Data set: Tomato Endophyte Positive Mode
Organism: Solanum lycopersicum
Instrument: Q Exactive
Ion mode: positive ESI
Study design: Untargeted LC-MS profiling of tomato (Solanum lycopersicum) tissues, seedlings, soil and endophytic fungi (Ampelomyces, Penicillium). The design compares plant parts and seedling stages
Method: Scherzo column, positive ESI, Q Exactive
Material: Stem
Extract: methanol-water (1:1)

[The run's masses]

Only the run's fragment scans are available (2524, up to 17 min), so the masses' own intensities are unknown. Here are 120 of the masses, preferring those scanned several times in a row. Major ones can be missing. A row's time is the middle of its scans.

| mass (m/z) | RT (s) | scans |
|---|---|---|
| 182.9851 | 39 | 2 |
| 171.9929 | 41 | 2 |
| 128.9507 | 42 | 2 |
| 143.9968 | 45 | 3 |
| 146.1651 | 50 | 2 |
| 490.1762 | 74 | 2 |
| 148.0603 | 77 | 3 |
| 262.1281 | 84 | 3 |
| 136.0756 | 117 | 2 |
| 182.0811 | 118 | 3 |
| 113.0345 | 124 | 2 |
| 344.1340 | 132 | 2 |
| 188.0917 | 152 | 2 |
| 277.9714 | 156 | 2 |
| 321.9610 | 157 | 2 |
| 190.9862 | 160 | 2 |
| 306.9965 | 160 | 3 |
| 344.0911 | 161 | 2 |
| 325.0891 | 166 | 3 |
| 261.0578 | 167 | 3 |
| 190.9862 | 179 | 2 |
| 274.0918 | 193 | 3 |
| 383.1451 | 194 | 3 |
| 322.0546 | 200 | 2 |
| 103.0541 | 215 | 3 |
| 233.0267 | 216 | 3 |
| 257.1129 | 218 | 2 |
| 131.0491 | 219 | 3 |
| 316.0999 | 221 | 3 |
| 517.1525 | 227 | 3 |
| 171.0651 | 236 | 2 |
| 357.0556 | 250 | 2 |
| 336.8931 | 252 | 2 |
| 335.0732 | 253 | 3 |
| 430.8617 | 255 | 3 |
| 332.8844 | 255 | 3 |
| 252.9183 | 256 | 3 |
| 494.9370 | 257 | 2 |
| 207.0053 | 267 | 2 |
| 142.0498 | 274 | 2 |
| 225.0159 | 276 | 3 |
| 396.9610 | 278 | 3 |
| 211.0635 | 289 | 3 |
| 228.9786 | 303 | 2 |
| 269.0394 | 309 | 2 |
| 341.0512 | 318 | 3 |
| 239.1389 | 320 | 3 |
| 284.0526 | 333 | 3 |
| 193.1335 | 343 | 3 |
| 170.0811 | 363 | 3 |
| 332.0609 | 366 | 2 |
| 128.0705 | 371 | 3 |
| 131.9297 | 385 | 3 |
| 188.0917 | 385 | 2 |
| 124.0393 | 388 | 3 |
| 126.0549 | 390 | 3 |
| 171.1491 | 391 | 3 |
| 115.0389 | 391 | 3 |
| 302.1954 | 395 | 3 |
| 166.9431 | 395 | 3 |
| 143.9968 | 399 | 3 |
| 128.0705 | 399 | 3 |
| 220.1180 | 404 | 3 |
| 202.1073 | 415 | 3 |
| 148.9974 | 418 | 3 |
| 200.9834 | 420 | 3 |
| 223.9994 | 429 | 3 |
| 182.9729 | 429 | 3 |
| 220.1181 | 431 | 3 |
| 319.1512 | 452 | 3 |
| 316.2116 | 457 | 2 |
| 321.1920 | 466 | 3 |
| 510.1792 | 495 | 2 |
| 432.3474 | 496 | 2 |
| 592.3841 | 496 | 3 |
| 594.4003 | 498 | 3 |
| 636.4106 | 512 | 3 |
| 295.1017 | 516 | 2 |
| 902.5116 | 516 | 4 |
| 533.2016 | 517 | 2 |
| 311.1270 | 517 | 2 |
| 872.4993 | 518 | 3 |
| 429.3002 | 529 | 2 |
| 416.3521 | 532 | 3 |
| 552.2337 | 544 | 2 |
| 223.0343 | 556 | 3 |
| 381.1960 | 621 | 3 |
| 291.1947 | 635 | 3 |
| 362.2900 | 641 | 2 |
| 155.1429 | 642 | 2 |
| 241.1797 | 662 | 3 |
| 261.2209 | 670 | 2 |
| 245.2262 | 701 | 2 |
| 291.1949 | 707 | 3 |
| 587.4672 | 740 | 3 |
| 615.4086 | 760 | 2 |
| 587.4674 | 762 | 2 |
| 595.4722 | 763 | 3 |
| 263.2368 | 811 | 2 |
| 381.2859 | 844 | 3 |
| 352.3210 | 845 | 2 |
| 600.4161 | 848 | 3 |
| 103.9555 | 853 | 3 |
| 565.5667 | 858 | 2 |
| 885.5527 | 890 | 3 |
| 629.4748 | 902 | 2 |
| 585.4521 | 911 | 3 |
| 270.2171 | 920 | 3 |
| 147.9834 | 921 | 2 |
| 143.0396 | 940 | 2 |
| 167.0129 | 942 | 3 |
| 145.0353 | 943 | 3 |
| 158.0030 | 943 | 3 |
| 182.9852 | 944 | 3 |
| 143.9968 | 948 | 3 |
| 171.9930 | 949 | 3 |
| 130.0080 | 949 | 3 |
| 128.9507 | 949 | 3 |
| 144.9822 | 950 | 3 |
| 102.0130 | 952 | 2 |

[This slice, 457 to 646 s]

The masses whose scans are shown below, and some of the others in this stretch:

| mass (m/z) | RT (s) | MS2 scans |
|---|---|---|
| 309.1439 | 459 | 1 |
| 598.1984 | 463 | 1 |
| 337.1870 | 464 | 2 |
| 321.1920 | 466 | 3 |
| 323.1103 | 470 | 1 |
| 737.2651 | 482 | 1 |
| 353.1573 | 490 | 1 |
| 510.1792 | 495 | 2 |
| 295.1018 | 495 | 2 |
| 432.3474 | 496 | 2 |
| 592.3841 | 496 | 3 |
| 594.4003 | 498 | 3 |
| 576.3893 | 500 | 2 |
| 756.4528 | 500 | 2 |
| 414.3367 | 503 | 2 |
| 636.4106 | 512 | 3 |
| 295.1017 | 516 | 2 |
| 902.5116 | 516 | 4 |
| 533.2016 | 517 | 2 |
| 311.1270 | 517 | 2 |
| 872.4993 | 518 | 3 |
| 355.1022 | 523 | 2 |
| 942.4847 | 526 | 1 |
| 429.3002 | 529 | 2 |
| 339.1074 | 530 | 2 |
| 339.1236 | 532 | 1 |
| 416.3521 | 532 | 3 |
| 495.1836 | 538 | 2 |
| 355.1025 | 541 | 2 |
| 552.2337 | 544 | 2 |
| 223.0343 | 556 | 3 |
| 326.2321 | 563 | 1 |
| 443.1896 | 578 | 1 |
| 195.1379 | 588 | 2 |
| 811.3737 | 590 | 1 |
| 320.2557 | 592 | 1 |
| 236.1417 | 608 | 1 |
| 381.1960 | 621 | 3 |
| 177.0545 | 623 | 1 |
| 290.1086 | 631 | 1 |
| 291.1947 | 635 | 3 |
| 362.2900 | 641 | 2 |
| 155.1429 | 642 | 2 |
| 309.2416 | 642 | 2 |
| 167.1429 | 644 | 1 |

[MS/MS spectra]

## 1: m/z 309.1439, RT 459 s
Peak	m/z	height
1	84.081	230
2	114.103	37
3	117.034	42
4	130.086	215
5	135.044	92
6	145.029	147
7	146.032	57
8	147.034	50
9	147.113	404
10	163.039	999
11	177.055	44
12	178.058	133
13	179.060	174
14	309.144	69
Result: Tentatively Caffeoyl lysine, NC(CCCCNC(=O)C=Cc1ccc(O)c(O)c1)C(=O)O (C15H20N2O5, [M+H]+).
Candidates for C15H20N2O5 [M+H]+, with the chance of each: Caffeoyl lysine, NC(CCCCNC(=O)C=Cc1ccc(O)c(O)c1)C(=O)O (53%) | NCCCCC(NC(=O)C=Cc1ccc(O)c(O)c1)C(=O)O (in silico) (8%) | something else (39%)

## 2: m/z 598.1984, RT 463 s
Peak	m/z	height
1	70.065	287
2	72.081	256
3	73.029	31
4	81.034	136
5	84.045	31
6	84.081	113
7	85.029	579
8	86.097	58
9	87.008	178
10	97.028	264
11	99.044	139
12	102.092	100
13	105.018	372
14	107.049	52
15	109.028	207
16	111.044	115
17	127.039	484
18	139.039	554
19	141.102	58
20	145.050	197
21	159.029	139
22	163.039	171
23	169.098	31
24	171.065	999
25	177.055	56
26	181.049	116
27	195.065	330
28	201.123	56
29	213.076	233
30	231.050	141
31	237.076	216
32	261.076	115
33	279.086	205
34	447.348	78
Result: Ion formula probably C23H36NO17+.

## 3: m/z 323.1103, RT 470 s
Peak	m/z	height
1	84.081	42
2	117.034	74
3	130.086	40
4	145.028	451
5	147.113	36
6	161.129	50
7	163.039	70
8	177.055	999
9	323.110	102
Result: Not annotated.

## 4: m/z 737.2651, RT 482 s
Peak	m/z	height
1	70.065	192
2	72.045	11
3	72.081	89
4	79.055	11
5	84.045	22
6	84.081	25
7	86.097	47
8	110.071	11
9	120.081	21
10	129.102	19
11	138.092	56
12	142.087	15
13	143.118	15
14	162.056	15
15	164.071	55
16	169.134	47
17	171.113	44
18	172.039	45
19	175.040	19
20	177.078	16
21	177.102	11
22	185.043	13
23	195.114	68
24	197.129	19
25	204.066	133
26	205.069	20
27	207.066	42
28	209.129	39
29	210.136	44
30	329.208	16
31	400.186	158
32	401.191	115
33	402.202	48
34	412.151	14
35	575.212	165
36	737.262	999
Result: Mass differences fit C6H10O5 to 575.212. By mass alone: 169.134 C9H17N2O+, 138.092 C8H12NO+, 86.097 C5H12N+, 72.081 C4H10N+, 70.065 C4H8N+. Commonly read as 86.097 (leucine or isoleucine immonium), 70.065 (proline immonium), though other structures fit.

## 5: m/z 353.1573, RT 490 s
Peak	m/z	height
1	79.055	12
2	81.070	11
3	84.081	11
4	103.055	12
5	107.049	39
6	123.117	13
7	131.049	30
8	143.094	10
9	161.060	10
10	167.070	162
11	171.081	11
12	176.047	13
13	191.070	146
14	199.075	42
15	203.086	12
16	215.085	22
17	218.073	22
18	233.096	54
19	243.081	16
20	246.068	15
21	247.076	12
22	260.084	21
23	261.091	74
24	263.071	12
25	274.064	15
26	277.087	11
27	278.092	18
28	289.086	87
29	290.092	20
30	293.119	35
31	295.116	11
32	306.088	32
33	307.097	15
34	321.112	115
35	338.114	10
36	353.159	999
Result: By mass alone: 123.117 C9H15+, 107.049 C7H7O+, 103.055 C8H7+, 81.070 C6H9+, 79.055 C6H7+.

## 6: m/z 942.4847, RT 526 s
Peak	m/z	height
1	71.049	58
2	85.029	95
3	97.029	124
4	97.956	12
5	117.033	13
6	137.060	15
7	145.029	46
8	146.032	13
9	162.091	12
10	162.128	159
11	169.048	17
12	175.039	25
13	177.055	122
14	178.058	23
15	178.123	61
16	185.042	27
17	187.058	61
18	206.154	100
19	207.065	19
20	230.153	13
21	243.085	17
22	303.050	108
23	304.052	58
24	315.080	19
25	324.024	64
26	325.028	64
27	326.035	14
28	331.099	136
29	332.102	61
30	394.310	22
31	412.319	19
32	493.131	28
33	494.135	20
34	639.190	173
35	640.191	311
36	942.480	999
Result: By mass alone: 162.128 C11H16N+, 97.029 C5H5O2+, 85.029 C4H5O2+, 71.049 C4H7O+.

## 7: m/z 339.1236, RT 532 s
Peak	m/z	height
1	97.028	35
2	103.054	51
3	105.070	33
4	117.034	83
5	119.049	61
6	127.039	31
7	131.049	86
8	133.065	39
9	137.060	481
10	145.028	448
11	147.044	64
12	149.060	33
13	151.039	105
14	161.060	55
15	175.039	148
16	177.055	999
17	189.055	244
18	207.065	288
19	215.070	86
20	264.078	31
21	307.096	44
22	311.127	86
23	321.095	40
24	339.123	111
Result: Assigned product ions: 207.065 C11H11O4+, 177.055 C10H9O3+, 145.028 C9H5O2+, 137.060 C8H9O2+. Ion C20H19O5+, likely [M+H]+ of C20H18O5; structure open.

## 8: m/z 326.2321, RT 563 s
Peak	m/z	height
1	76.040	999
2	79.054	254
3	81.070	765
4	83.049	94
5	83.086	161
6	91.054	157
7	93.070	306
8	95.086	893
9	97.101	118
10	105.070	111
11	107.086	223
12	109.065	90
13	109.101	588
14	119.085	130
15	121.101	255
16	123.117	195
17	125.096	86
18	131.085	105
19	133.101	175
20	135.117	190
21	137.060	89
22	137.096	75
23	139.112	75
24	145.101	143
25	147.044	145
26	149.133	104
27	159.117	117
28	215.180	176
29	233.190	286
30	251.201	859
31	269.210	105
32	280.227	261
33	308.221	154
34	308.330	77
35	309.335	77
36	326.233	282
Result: Peaks explained: 251.201 C16H27O2+, 95.086 C7H11+, 81.070 C6H9+, 76.040 C2H6NO2+. Tentatively the lipid FA 16:2;O amide of glycine (C18H31NO4, [M+H]+).

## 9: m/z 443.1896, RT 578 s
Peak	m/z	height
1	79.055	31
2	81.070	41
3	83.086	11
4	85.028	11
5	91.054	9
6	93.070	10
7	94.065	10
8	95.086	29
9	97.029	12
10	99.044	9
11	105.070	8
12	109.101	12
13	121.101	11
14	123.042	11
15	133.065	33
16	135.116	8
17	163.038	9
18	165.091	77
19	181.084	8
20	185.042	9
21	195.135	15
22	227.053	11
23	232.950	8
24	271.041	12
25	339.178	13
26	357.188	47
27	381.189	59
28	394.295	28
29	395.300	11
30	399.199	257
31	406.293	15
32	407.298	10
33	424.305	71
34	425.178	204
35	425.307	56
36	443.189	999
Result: Ion formula probably C17H27N6O8+. The call may need more than this one scan.

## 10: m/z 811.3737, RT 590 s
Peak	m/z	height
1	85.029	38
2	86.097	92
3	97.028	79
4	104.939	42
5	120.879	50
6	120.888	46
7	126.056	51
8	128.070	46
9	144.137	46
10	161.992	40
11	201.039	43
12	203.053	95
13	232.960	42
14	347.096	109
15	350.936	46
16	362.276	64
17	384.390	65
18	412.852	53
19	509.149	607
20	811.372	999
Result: By mass alone: 126.056 C6H8NO2+, 97.028 C5H5O2+, 86.097 C5H12N+, 85.029 C4H5O2+. Commonly read as 86.097 (leucine or isoleucine immonium), though other structures fit.

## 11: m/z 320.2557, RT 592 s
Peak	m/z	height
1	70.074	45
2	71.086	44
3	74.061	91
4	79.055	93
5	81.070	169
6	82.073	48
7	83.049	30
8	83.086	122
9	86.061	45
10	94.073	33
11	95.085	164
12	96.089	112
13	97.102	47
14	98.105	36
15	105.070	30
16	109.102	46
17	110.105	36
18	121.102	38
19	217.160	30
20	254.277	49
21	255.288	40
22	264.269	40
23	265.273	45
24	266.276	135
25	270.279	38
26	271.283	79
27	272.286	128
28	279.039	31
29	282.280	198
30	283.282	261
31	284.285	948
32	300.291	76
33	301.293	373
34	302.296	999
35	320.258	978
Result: Ion formula probably C18H35NNaO2+. This ion alone may not settle the call.

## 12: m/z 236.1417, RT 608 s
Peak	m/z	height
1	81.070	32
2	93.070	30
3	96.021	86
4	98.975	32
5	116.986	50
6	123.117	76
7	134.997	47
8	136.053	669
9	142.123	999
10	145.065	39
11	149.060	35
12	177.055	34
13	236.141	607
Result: By mass alone: 142.123 C8H16NO+.

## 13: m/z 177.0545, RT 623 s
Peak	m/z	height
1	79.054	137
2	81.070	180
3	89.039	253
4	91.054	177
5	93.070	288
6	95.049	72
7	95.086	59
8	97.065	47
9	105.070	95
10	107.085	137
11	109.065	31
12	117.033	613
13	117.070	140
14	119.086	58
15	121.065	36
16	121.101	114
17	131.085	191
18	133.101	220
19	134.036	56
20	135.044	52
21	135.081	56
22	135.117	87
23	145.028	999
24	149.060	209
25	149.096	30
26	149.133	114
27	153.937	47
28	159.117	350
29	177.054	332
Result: Fragment formulas: 145.028 C9H5O2+, 117.033 C8H5O+, 93.070 C7H9+. Ion C10H9O3+, likely [M+H]+ of C10H8O3; structure open.

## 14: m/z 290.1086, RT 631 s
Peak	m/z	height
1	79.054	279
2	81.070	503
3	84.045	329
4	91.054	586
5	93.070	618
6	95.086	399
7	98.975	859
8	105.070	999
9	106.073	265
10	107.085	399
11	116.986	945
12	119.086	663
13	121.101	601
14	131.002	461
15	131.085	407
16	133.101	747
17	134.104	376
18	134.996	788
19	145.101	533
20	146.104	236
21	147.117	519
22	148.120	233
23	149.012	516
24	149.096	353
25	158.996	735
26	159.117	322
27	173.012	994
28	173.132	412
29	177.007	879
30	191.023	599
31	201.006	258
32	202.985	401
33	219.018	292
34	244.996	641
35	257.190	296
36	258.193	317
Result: By mass alone: 84.045 C4H6NO+, 81.070 C6H9+, 79.054 C6H7+. Commonly read as 84.045 (glutamate or glutamine fragment), though other structures fit.

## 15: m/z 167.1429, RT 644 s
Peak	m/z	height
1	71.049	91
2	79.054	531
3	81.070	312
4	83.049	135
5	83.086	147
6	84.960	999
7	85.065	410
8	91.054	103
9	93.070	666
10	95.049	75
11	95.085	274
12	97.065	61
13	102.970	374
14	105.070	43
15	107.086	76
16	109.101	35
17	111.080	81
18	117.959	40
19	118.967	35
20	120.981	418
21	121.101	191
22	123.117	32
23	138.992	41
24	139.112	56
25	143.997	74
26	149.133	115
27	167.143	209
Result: Fragment formulas: 121.101 C9H13+, 95.085 C7H11+, 93.070 C7H9+, 85.065 C5H9O+, 81.070 C6H9+, 79.054 C6H7+. Ion C11H19O+, likely [M+H]+ of C11H18O; structure open.
Candidates for C11H18O [M+H]+, with the chance of each: 2,4-Undecadienal, CCCCCCC=CC=CC=O (7%) | cyclobutyl(cyclohexyl)methanone, O=C(C1CCCCC1)C1CCC1 (6%) | 2,6-dimethylnona-6,8-dien-4-one, C=CC=C(C)CC(=O)CC(C)C (3%) | something else (84%)

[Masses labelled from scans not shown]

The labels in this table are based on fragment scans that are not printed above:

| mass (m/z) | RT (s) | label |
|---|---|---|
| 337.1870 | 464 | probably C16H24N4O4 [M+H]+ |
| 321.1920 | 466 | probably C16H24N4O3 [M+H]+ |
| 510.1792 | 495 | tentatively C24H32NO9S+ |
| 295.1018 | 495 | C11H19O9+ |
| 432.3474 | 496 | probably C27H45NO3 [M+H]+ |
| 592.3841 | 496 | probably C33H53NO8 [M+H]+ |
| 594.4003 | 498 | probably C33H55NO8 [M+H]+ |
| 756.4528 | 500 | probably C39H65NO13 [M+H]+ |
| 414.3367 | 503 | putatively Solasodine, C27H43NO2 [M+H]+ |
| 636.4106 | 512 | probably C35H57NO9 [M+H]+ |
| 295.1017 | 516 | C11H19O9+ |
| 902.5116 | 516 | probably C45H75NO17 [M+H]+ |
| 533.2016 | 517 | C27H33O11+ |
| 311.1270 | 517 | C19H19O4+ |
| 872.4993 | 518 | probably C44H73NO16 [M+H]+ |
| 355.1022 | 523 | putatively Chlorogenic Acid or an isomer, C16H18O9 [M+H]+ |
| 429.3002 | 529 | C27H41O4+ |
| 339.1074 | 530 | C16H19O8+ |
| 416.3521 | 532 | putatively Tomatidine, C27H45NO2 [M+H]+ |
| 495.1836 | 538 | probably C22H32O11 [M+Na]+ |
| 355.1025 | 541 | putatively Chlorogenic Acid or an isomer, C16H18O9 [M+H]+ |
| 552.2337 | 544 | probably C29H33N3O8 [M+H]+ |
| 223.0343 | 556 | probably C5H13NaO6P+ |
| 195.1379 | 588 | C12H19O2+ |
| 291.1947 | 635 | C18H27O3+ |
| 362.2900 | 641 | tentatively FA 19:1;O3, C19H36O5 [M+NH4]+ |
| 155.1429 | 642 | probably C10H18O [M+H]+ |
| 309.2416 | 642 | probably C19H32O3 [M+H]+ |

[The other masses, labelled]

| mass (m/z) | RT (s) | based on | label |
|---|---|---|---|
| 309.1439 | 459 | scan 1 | tentatively Caffeoyl lysine, C15H20N2O5 [M+H]+ |
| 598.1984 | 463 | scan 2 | tentatively C23H36NO17+ |
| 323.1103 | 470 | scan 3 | no label |
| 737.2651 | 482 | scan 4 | no label |
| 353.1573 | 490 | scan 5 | no label |
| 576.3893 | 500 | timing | probably [M+H-H2O]+ of the molecule that gives 594.4003 (C33H55NO8) |
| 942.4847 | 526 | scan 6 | no label |
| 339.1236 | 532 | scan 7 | probably C20H18O5 [M+H]+ |
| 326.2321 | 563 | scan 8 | tentatively FA 16:2;O amide of glycine, C18H31NO4 [M+H]+ |
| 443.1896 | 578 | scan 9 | tentatively C17H27N6O8+ |
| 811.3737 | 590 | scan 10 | no label |
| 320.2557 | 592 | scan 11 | tentatively C18H35NNaO2+ |
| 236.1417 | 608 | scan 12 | no label |
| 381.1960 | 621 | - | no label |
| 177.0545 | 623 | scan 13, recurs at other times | probably C10H8O3 [M+H]+ (perhaps background, or a peak's tail) |
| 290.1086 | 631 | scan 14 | no label |
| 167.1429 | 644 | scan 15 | probably C11H18O [M+H]+ |

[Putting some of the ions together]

- At 498 s, 2 masses probably come from one molecule, C33H55NO8: 594.4003 [M+H]+ and 576.3893 [M+H-H2O]+.